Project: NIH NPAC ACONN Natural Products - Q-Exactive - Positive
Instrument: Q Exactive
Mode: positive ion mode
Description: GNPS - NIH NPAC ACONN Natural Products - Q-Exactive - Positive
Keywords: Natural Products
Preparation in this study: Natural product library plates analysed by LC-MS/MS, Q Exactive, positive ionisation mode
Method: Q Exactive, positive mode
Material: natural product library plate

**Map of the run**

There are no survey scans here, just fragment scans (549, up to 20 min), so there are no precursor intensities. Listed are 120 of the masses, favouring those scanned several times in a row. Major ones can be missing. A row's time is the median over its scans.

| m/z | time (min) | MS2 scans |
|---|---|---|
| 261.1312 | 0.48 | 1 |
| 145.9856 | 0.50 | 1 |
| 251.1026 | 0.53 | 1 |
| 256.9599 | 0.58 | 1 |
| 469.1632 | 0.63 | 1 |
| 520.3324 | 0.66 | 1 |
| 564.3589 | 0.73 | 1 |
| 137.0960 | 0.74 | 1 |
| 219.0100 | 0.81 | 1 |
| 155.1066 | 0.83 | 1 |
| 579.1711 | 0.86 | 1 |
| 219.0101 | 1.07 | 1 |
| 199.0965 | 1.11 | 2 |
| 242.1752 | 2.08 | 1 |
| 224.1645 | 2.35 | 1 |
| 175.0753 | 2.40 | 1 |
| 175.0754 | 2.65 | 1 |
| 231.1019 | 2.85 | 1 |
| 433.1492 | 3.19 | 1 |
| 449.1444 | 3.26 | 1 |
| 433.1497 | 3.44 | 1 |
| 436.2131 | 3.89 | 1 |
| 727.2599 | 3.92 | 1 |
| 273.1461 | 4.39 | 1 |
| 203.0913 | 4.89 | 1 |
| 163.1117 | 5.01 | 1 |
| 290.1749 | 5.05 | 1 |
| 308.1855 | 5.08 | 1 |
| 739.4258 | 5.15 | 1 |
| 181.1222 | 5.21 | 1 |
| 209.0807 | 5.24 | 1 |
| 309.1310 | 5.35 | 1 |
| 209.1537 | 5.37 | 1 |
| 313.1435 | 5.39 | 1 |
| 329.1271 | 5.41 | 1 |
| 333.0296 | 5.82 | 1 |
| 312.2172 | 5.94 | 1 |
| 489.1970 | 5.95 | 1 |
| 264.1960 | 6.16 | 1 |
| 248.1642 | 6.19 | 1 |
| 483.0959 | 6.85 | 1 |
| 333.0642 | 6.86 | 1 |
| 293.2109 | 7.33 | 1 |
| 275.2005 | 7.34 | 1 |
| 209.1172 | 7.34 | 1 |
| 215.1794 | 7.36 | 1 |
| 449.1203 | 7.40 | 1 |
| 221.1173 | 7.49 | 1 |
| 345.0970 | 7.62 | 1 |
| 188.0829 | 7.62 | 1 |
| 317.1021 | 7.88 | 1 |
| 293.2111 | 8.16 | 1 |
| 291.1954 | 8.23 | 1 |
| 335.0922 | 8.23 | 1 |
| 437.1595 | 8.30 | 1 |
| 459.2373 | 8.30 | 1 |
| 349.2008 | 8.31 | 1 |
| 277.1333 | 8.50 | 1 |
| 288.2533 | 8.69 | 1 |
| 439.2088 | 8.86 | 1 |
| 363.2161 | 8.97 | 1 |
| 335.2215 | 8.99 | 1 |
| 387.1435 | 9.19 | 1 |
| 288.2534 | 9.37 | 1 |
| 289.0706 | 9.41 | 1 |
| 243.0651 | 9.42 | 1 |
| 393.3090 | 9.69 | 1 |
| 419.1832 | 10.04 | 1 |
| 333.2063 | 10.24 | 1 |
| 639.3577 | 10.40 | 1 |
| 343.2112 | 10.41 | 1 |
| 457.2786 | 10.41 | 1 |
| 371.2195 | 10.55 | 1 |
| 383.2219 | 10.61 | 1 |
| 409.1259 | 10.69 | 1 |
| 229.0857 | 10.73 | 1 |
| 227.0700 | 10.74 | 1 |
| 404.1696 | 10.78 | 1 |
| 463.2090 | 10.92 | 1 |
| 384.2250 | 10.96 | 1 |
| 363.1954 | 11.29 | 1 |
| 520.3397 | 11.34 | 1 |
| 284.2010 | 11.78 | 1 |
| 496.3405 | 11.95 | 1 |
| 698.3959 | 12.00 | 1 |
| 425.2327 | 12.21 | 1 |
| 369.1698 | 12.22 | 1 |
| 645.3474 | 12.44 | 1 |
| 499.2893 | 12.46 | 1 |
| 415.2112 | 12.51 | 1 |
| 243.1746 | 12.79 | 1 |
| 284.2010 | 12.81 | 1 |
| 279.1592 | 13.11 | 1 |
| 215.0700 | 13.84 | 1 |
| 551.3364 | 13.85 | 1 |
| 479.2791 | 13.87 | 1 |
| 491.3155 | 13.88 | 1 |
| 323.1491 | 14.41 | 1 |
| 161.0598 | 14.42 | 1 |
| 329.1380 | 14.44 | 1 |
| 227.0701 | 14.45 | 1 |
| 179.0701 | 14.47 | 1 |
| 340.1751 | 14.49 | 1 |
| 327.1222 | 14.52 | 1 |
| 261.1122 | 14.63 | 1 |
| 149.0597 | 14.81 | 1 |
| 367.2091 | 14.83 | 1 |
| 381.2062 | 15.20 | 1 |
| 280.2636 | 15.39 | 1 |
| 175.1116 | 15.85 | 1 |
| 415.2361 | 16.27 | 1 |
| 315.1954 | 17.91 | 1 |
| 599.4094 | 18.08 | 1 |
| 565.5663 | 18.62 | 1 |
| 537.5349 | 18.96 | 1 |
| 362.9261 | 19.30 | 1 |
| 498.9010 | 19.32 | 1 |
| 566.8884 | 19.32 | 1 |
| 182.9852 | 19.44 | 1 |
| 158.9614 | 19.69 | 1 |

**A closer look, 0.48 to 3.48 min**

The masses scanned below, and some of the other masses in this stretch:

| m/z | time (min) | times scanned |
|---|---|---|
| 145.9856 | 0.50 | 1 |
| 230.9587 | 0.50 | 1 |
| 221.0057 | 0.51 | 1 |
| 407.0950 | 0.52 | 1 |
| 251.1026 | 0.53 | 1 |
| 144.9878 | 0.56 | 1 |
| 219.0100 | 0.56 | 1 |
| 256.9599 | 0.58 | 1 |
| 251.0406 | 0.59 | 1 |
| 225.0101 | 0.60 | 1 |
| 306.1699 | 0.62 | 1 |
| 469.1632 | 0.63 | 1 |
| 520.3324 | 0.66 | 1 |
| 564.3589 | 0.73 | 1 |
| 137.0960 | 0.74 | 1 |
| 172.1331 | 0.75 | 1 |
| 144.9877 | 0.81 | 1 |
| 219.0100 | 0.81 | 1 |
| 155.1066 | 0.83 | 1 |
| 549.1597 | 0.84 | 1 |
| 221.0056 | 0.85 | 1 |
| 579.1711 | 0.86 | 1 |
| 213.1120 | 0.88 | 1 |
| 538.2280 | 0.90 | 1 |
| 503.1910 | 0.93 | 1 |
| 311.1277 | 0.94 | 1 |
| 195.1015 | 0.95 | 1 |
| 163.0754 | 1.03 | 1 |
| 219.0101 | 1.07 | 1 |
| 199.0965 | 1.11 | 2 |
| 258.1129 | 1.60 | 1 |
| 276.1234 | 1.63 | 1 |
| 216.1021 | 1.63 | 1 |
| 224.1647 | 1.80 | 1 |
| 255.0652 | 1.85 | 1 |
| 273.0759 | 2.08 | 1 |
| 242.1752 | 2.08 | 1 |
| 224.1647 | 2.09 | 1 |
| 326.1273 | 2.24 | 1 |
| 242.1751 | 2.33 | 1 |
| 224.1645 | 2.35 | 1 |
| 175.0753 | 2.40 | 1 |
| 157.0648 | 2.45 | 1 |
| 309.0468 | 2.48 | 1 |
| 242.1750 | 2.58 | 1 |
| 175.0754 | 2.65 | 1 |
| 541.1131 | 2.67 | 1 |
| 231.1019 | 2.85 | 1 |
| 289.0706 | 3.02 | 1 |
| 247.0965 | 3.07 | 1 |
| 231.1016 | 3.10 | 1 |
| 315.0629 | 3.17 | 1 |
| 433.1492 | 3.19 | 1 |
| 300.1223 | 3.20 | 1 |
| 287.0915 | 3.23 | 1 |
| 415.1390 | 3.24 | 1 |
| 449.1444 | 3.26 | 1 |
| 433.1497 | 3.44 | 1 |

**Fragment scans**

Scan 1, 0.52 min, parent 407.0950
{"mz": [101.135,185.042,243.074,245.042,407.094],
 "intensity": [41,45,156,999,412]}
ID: Likely formula C17H20O10 ([M+Na]+, ion C17H20NaO10+). Estimated probability 0.82.
Peak formulas, by exact mass:
407.094 = precursor
245.042 = C11H10NaO5+
185.042 = C6H10NaO5+

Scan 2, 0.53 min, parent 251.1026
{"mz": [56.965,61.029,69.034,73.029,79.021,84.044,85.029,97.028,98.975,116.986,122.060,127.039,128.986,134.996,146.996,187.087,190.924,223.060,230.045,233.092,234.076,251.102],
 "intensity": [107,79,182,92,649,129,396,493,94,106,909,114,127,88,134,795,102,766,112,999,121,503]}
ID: Likely formula C12H14N2O4 ([M+H]+, ion C12H15N2O4+). Estimated probability 0.74.
Peak formulas, by exact mass:
251.102 = precursor
234.076 = C12H12NO4+
233.092 = C12H13N2O3+
187.087 = C11H11N2O+
127.039 = C6H7O3+
122.060 = C7H8NO+
97.028 = C5H5O2+
85.029 = C4H5O2+
84.044 = C4H6NO+
73.029 = C3H5O2+
69.034 = C4H5O+
61.029 = C2H5O2+

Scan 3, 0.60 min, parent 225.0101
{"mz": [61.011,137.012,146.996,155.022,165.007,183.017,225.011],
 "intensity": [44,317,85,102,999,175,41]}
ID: Tentative composition C7H10KN2O2S+. Estimated probability 0.85.
Peak formulas, by exact mass:
225.011 = precursor
165.007 = C5H6KN2O2+
155.022 = C4H8KN2O2+
146.996 = C5H4KN2O+
137.012 = C4H6KN2O+
61.011 = C2H5S+

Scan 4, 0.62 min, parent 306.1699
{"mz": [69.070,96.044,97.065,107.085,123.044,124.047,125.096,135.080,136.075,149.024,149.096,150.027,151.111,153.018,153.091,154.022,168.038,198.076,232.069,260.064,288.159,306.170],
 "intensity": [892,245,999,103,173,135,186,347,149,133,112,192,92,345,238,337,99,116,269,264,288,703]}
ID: The ion is C17H24NO4+. Estimated probability 0.99.
Peak formulas, by exact mass:
306.170 = precursor
288.159 = C17H22NO3+
198.076 = C9H12NO4+
153.091 = C9H13O2+
153.018 = C7H5O4+
151.111 = C10H15O+
149.096 = C10H13O+
149.024 = C8H5O3+
136.075 = C8H10NO+
135.080 = C9H11O+
125.096 = C8H13O+
123.044 = C7H7O2+
107.085 = C8H11+
97.065 = C6H9O+
96.044 = C5H6NO+
69.070 = C5H9+

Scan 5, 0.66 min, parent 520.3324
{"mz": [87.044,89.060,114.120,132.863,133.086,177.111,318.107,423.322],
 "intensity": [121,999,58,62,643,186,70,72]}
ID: C22H46O12, seen as [M+NH4]+; assigned to undecaethylene glycol, OCCOCCOCCOCCOCCOCCOCCOCCOCCOCCOCCO. Estimated probability 0.95.
Ranked candidates for C22H46O12 [M+NH4]+:
undecaethylene glycol, OCCOCCOCCOCCOCCOCCOCCOCCOCCOCCOCCO 0.95
none of these 0.05
Peak formulas, by exact mass:
177.111 = C8H17O4+
133.086 = C6H13O3+
89.060 = C4H9O2+
87.044 = C4H7O2+

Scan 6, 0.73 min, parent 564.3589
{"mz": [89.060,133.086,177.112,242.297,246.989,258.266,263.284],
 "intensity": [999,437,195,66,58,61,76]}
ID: [M+NH4]+ of C24H50O13: dodecaethylene glycol, OCCOCCOCCOCCOCCOCCOCCOCCOCCOCCOCCOCCO, or an isomer much like it. Estimated probability 0.92.
Ranked candidates for C24H50O13 [M+NH4]+:
dodecaethylene glycol, OCCOCCOCCOCCOCCOCCOCCOCCOCCOCCOCCOCCO 0.47
none of these 0.53
Peak formulas, by exact mass:
177.112 = C8H17O4+
133.086 = C6H13O3+
89.060 = C4H9O2+

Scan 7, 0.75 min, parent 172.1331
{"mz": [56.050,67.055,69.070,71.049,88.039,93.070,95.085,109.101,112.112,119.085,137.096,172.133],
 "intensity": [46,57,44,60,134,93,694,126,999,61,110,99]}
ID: The ion is C9H18NO2+. Estimated probability 1.00. Likely class: Carboxylic acids and derivatives.
Peak formulas, by exact mass:
172.133 = precursor
137.096 = C9H13O+
119.085 = C9H11+
112.112 = C7H14N+
109.101 = C8H13+
95.085 = C7H11+
93.070 = C7H9+
88.039 = C3H6NO2+
71.049 = C4H7O+
69.070 = C5H9+
67.055 = C5H7+
56.050 = C3H6N+

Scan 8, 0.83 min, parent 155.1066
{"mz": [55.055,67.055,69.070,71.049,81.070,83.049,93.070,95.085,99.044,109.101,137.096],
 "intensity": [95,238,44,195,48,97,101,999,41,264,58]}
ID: Likely formula C9H14O2 ([M+H]+, ion C9H15O2+). Estimated probability 0.80.
Ranked candidates for C9H14O2 [M+H]+:
5-pent-1-enyloxolan-2-one, CCCC=CC1CCC(=O)O1 0.21
none of these 0.79
Peak formulas, by exact mass:
137.096 = C9H13O+
109.101 = C8H13+
99.044 = C5H7O2+
95.085 = C7H11+
93.070 = C7H9+
83.049 = C5H7O+
81.070 = C6H9+
71.049 = C4H7O+
69.070 = C5H9+
67.055 = C5H7+
55.055 = C4H7+

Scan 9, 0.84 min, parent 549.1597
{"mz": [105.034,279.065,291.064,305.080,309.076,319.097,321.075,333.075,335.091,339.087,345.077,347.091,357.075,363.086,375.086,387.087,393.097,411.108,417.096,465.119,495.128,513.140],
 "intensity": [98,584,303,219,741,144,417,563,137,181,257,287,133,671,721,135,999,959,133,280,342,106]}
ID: The ion is C26H29O13+. Estimated probability 1.00.
Peak formulas, by exact mass:
513.140 = C26H25O11+
495.128 = C26H23O10+
465.119 = C25H21O9+
417.096 = C24H17O7+
411.108 = C22H19O8+
387.087 = C23H15O6+
339.087 = C19H15O6+
335.091 = C20H15O5+
321.075 = C19H13O5+
319.097 = C20H15O4+
309.076 = C18H13O5+
305.080 = C19H13O4+
291.064 = C18H11O4+
279.065 = C17H11O4+
105.034 = C7H5O+

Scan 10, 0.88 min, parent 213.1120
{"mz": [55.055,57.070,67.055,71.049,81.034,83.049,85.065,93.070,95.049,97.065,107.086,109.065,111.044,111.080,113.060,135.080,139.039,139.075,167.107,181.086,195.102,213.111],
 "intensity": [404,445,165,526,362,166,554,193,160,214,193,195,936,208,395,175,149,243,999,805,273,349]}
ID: Likely formula C11H16O4 ([M+H]+, ion C11H17O4+). Estimated probability 0.77.
Ranked candidates for C11H16O4 [M+H]+:
4-methoxy-2-pentanoyl-2,3-dihydropyran-6-one, CCCCC(=O)C1CC(OC)=CC(=O)O1 0.14
3-methoxy-2-(2-oxohexyl)-2H-furan-5-one, CCCCC(=O)CC1OC(=O)C=C1OC 0.03
none of these 0.83
Peak formulas, by exact mass:
213.111 = precursor
195.102 = C11H15O3+
181.086 = C10H13O3+
167.107 = C10H15O2+
139.075 = C8H11O2+
139.039 = C7H7O3+
135.080 = C9H11O+
113.060 = C6H9O2+
111.080 = C7H11O+
111.044 = C6H7O2+
109.065 = C7H9O+
107.086 = C8H11+
97.065 = C6H9O+
95.049 = C6H7O+
93.070 = C7H9+
85.065 = C5H9O+
83.049 = C5H7O+
81.034 = C5H5O+
71.049 = C4H7O+
67.055 = C5H7+
57.070 = C4H9+
55.055 = C4H7+

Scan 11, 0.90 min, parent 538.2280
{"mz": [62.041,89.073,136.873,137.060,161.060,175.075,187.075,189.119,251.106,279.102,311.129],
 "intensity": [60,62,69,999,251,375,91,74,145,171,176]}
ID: Tentatively Dehydrodiconiferyl alcohol 4-O-beta-D-glucopyranoside, COc1cc(C2Oc3c(OC)cc(C=CCO)cc3C2CO)ccc1OC1OC(CO)C(O)C(O)C1O or a related isomer (C26H32O11, [M+NH4]+). Estimated probability 0.63.
Peak formulas, by exact mass:
311.129 = C19H19O4+
279.102 = C18H15O3+
251.106 = C17H15O2+
187.075 = C12H11O2+
175.075 = C11H11O2+
161.060 = C10H9O2+
137.060 = C8H9O2+

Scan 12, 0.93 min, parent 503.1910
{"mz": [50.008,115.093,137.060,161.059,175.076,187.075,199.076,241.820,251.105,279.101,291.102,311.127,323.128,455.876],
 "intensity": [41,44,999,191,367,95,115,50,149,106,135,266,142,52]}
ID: Elutes with scan 11, and together they fit one molecule, C26H32O11, as [M+NH4]+ there and [M+H-H2O]+ here. That would make the ion C26H31O10+.
Peak formulas, by exact mass:
323.128 = C20H19O4+
311.127 = C19H19O4+
291.102 = C19H15O3+
279.101 = C18H15O3+
199.076 = C13H11O2+
187.075 = C12H11O2+
175.076 = C11H11O2+
161.059 = C10H9O2+
137.060 = C8H9O2+

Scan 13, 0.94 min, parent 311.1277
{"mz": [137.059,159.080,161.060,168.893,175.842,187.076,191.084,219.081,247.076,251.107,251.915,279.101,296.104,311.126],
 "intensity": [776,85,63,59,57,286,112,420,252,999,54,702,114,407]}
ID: The ion is C19H19O4+. Estimated probability 0.99.
Peak formulas, by exact mass:
311.126 = precursor
296.104 = C18H16O4+•
279.101 = C18H15O3+
251.107 = C17H15O2+
247.076 = C17H11O2+
219.081 = C16H11O+
187.076 = C12H11O2+
161.060 = C10H9O2+
159.080 = C11H11O+
137.059 = C8H9O2+

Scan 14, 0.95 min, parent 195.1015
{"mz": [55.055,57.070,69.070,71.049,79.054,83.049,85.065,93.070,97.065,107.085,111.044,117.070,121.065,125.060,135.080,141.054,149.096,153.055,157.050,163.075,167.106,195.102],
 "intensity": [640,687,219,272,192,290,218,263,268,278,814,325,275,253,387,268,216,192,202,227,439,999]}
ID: Elutes with scan 10, and together they fit one molecule, C11H16O4, as [M+H]+ there and [M+H-H2O]+ here. The ion is then C11H15O3+.
Peak formulas, by exact mass:
195.102 = precursor
167.106 = C10H15O2+
163.075 = C10H11O2+
153.055 = C8H9O3+
149.096 = C10H13O+
141.054 = C7H9O3+
135.080 = C9H11O+
125.060 = C7H9O2+
121.065 = C8H9O+
117.070 = C9H9+
111.044 = C6H7O2+
107.085 = C8H11+
97.065 = C6H9O+
93.070 = C7H9+
85.065 = C5H9O+
83.049 = C5H7O+
79.054 = C6H7+
71.049 = C4H7O+
69.070 = C5H9+
57.070 = C4H9+
55.055 = C4H7+

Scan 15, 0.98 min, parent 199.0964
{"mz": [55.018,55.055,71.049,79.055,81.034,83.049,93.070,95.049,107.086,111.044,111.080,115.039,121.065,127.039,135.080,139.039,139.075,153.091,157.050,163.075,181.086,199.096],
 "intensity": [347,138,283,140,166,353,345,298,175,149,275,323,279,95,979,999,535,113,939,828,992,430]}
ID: Likely formula C10H14O4 ([M+H]+, ion C10H15O4+). This scan alone may not settle the call. Estimated probability 0.76.
Ranked candidates for C10H14O4 [M+H]+:
Decarestrictine A, CC1CC2OC2C=CC(O)CC(=O)O1 0.07
Cephalosporolide F, CC1CCC2(CC3OC(=O)CC3O2)O1 0.06
CC1CC2OC(C)CC(=O)C2C(=O)O1 0.03
none of these 0.84
Peak formulas, by exact mass:
199.096 = precursor
181.086 = C10H13O3+
163.075 = C10H11O2+
157.050 = C7H9O4+
153.091 = C9H13O2+
139.075 = C8H11O2+
139.039 = C7H7O3+
135.080 = C9H11O+
127.039 = C6H7O3+
121.065 = C8H9O+
115.039 = C5H7O3+
111.080 = C7H11O+
111.044 = C6H7O2+
107.086 = C8H11+
95.049 = C6H7O+
93.070 = C7H9+
83.049 = C5H7O+
81.034 = C5H5O+
79.055 = C6H7+
71.049 = C4H7O+
55.055 = C4H7+
55.018 = C3H3O+

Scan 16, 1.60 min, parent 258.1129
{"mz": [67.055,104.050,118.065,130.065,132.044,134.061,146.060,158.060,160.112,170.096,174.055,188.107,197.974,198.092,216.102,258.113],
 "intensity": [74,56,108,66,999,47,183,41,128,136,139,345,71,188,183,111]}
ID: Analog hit: 4-[[2-[(E)-1-hydroxybut-2-enyl]-5-oxooxolan-3-yl]amino]benzoic acid | CC=CC(O)C1OC(=O)CC1Nc1ccc(C(=O)O)cc1 | [M+H-H2O]+ | delta -15.9949 | -O. Ion formula C15H16NO3+. The scaffold is a hypothesis.
Peak formulas, by exact mass:
258.113 = precursor
216.102 = C13H14NO2+
198.092 = C13H12NO+
188.107 = C12H14NO+
174.055 = C10H8NO2+
170.096 = C12H12N+
160.112 = C11H14N+
158.060 = C10H8NO+
146.060 = C9H8NO+
134.061 = C8H8NO+
132.044 = C8H6NO+
130.065 = C9H8N+
118.065 = C8H8N+
104.050 = C7H6N+

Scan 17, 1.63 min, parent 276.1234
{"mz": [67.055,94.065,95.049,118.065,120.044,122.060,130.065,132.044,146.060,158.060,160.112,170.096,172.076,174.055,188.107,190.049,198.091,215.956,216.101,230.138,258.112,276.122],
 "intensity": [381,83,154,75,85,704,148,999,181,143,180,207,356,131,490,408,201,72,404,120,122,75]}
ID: Level 3: C15H17NO4 | [M+H]+ | Obscurolide A2 or isomer | CC(O)C=CC1OC(=O)CC1Nc1ccc(C=O)cc1.
Peak formulas, by exact mass:
276.122 = precursor
258.112 = C15H16NO3+
216.101 = C13H14NO2+
198.091 = C13H12NO+
190.049 = C10H8NO3+
188.107 = C12H14NO+
174.055 = C10H8NO2+
170.096 = C12H12N+
160.112 = C11H14N+
158.060 = C10H8NO+
146.060 = C9H8NO+
132.044 = C8H6NO+
130.065 = C9H8N+
122.060 = C7H8NO+
118.065 = C8H8N+

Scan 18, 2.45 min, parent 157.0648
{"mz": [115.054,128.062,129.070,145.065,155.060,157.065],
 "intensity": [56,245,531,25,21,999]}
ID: The ion is C11H9O+. Estimated probability 1.00.
Peak formulas, by exact mass:
129.070 = C10H9+
128.062 = C10H8+•
115.054 = C9H7+

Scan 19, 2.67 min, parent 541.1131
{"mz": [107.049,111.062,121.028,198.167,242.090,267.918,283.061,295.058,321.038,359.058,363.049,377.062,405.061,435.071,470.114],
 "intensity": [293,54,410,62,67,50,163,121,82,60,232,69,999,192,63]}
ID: The ion is C30H21O10+. Estimated probability 0.98.
Peak formulas, by exact mass:
435.071 = C23H15O9+
405.061 = C22H13O8+
363.049 = C20H11O7+
283.061 = C16H11O5+
121.028 = C7H5O2+
107.049 = C7H7O+

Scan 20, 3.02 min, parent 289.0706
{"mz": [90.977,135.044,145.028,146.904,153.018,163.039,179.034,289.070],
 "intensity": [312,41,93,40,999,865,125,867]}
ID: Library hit: Eriodictyol; C15H12O6; [M+H]+; O=C1CC(c2ccc(O)c(O)c2)Oc2cc(O)cc(O)c21. Alternative with the same formula: O=C1c2cc(O)cc(O)c2OCC1c1ccc(O)c(O)c1.
Peak formulas, by exact mass:
289.070 = precursor
179.034 = C9H7O4+
163.039 = C9H7O3+
153.018 = C7H5O4+
145.028 = C9H5O2+
135.044 = C8H7O2+

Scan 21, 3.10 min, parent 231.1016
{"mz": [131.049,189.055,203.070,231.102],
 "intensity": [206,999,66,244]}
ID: The ion is C14H15O3+. Estimated probability 1.00.
Peak formulas, by exact mass:
231.102 = precursor
203.070 = C12H11O3+
189.055 = C11H9O3+
131.049 = C9H7O+

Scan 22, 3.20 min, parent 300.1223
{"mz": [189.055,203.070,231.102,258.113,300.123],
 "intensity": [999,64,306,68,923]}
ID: Tentative formulas, best first: C17H18NO4+ 0.69. If right, neutral C17H17NO4, [M+H]+. Assuming C17H18NO4+: fragments: 258.113 C15H16NO3+, 231.102 C14H15O3+, 203.070 C12H11O3+, 189.055 C11H9O3+.

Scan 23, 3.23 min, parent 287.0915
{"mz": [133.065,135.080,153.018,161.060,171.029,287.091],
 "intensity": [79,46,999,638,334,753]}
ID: [M+H]+, C16H14O5, COc1ccc(C2CC(=O)c3c(O)cc(O)cc3O2)cc1, isosakuranetin [level 2].
Peak formulas, by exact mass:
287.091 = precursor
171.029 = C7H7O5+
161.060 = C10H9O2+
153.018 = C7H5O4+
135.080 = C9H11O+
133.065 = C9H9O+

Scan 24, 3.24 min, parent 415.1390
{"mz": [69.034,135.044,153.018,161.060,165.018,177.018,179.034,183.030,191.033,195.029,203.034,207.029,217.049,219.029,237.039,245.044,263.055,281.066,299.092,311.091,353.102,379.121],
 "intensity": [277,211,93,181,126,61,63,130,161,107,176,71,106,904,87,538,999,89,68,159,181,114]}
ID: The ion is C22H23O8+. Estimated probability 0.94.
Peak formulas, by exact mass:
353.102 = C20H17O6+
311.091 = C18H15O5+
299.092 = C17H15O5+
281.066 = C13H13O7+
263.055 = C13H11O6+
245.044 = C13H9O5+
237.039 = C11H9O6+
219.029 = C11H7O5+
217.049 = C12H9O4+
207.029 = C10H7O5+
203.034 = C11H7O4+
195.029 = C9H7O5+
191.033 = C10H7O4+
183.030 = C8H7O5+
179.034 = C9H7O4+
177.018 = C9H5O4+
165.018 = C8H5O4+
161.060 = C10H9O2+
153.018 = C7H5O4+
135.044 = C8H7O2+
69.034 = C4H5O+

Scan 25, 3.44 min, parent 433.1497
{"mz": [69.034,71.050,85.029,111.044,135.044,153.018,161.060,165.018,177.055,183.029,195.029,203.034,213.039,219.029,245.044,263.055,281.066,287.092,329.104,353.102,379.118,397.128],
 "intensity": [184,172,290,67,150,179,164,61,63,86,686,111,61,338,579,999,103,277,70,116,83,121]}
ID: Likely formula C22H24O9 ([M+H]+, ion C22H25O9+). Estimated probability 0.89.
Peak formulas, by exact mass:
397.128 = C22H21O7+
379.118 = C22H19O6+
353.102 = C20H17O6+
287.092 = C16H15O5+
281.066 = C13H13O7+
263.055 = C13H11O6+
245.044 = C13H9O5+
219.029 = C11H7O5+
213.039 = C9H9O6+
203.034 = C11H7O4+
195.029 = C9H7O5+
183.029 = C8H7O5+
177.055 = C10H9O3+
165.018 = C8H5O4+
161.060 = C10H9O2+
153.018 = C7H5O4+
135.044 = C8H7O2+
111.044 = C6H7O2+
85.029 = C4H5O2+
71.050 = C4H7O+
69.034 = C4H5O+

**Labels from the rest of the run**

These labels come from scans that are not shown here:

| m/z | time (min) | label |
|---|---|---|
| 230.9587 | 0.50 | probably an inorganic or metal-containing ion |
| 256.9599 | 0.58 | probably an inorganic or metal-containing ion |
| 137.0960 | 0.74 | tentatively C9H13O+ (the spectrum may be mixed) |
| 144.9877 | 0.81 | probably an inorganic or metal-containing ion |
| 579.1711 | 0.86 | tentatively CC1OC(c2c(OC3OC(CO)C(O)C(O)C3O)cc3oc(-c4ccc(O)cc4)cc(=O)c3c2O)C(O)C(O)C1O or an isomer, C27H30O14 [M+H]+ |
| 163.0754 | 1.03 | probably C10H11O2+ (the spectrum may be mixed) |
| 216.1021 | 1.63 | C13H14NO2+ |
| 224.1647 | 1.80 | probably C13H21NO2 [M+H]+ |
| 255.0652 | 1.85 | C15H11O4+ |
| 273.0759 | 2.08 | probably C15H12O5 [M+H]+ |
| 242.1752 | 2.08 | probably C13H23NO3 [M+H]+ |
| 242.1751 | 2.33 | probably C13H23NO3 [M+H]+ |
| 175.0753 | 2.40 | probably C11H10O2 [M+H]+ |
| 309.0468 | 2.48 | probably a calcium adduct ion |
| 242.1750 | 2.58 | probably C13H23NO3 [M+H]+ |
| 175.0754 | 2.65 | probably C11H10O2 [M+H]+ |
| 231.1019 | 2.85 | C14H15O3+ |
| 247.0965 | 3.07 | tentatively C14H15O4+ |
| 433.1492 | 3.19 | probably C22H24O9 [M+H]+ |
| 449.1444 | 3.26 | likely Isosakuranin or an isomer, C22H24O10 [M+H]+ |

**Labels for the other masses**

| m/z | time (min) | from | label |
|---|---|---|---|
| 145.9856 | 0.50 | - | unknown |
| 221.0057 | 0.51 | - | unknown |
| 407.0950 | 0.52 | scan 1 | probably C17H20O10 [M+Na]+ |
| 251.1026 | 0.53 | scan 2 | probably C12H14N2O4 [M+H]+ |
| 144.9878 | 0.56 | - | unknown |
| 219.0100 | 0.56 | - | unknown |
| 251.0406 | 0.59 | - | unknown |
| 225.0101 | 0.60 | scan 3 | tentatively C7H10KN2O2S+ |
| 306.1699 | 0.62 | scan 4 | C17H24NO4+ |
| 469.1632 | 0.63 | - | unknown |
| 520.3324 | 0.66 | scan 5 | undecaethylene glycol, C22H46O12 [M+NH4]+, usually a lab contaminant |
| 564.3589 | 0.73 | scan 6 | dodecaethylene glycol or an isomer, C24H50O13 [M+NH4]+, usually a lab contaminant |
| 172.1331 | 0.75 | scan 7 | C9H18NO2+ |
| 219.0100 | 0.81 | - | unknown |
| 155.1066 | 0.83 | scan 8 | probably C9H14O2 [M+H]+ |
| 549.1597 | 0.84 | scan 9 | C26H29O13+ |
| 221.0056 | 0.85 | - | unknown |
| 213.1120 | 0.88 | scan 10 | probably C11H16O4 [M+H]+ |
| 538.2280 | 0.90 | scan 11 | tentatively Dehydrodiconiferyl alcohol 4-O-beta-D-glucopyranoside or an isomer, C26H32O11 [M+NH4]+ |
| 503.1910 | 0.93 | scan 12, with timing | probably [M+H-H2O]+ of the molecule that gives 538.2280 (C26H32O11) |
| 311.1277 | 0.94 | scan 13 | C19H19O4+ |
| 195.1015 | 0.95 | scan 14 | C11H15O3+ |
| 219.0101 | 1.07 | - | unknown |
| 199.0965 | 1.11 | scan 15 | probably C10H14O4 [M+H]+ |
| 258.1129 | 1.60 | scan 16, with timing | probably [M+H-H2O]+ of the molecule that gives 276.1234 (tentatively Obscurolide A2 or an isomer) |
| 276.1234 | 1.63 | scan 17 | tentatively Obscurolide A2 or an isomer, C15H17NO4 [M+H]+ |
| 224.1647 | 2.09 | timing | probably [M+H-H2O]+ of the molecule that gives 242.1752 (C13H23NO3) |
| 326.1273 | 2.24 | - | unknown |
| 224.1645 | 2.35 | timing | probably [M+H-H2O]+ of the molecule that gives 242.1751 (C13H23NO3) |
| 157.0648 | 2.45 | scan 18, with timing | probably [M+H-H2O]+ of the molecule that gives 175.0753 (C11H10O2) |
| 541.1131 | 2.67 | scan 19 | C30H21O10+ |
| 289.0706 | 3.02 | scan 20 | putatively Eriodictyol or an isomer, C15H12O6 [M+H]+ |
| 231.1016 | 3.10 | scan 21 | C14H15O3+ |
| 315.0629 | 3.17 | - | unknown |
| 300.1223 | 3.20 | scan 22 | unknown |
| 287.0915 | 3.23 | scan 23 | putatively isosakuranetin, C16H14O5 [M+H]+ |
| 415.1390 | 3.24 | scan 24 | C22H23O8+ |
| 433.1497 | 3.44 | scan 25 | probably C22H24O9 [M+H]+ |

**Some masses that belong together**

- At 0.90 min, 2 masses probably come from one molecule, tentatively Dehydrodiconiferyl alcohol 4-O-beta-D-glucopyranoside or an isomer (C26H32O11): 538.2280 [M+NH4]+ and 503.1910 [M+H-H2O]+.
- At 1.63 min, 2 masses probably come from one molecule, tentatively Obscurolide A2 or an isomer (C15H17NO4): 276.1234 [M+H]+ and 258.1129 [M+H-H2O]+.
- At 2.08 min, 2 masses probably come from one molecule, C13H23NO3: 242.1752 [M+H]+ and 224.1647 [M+H-H2O]+.
- At 2.33 min, 2 masses probably come from one molecule, C13H23NO3: 242.1751 [M+H]+ and 224.1645 [M+H-H2O]+.
- At 2.40 min, 2 masses probably come from one molecule, C11H10O2: 175.0753 [M+H]+ and 157.0648 [M+H-H2O]+.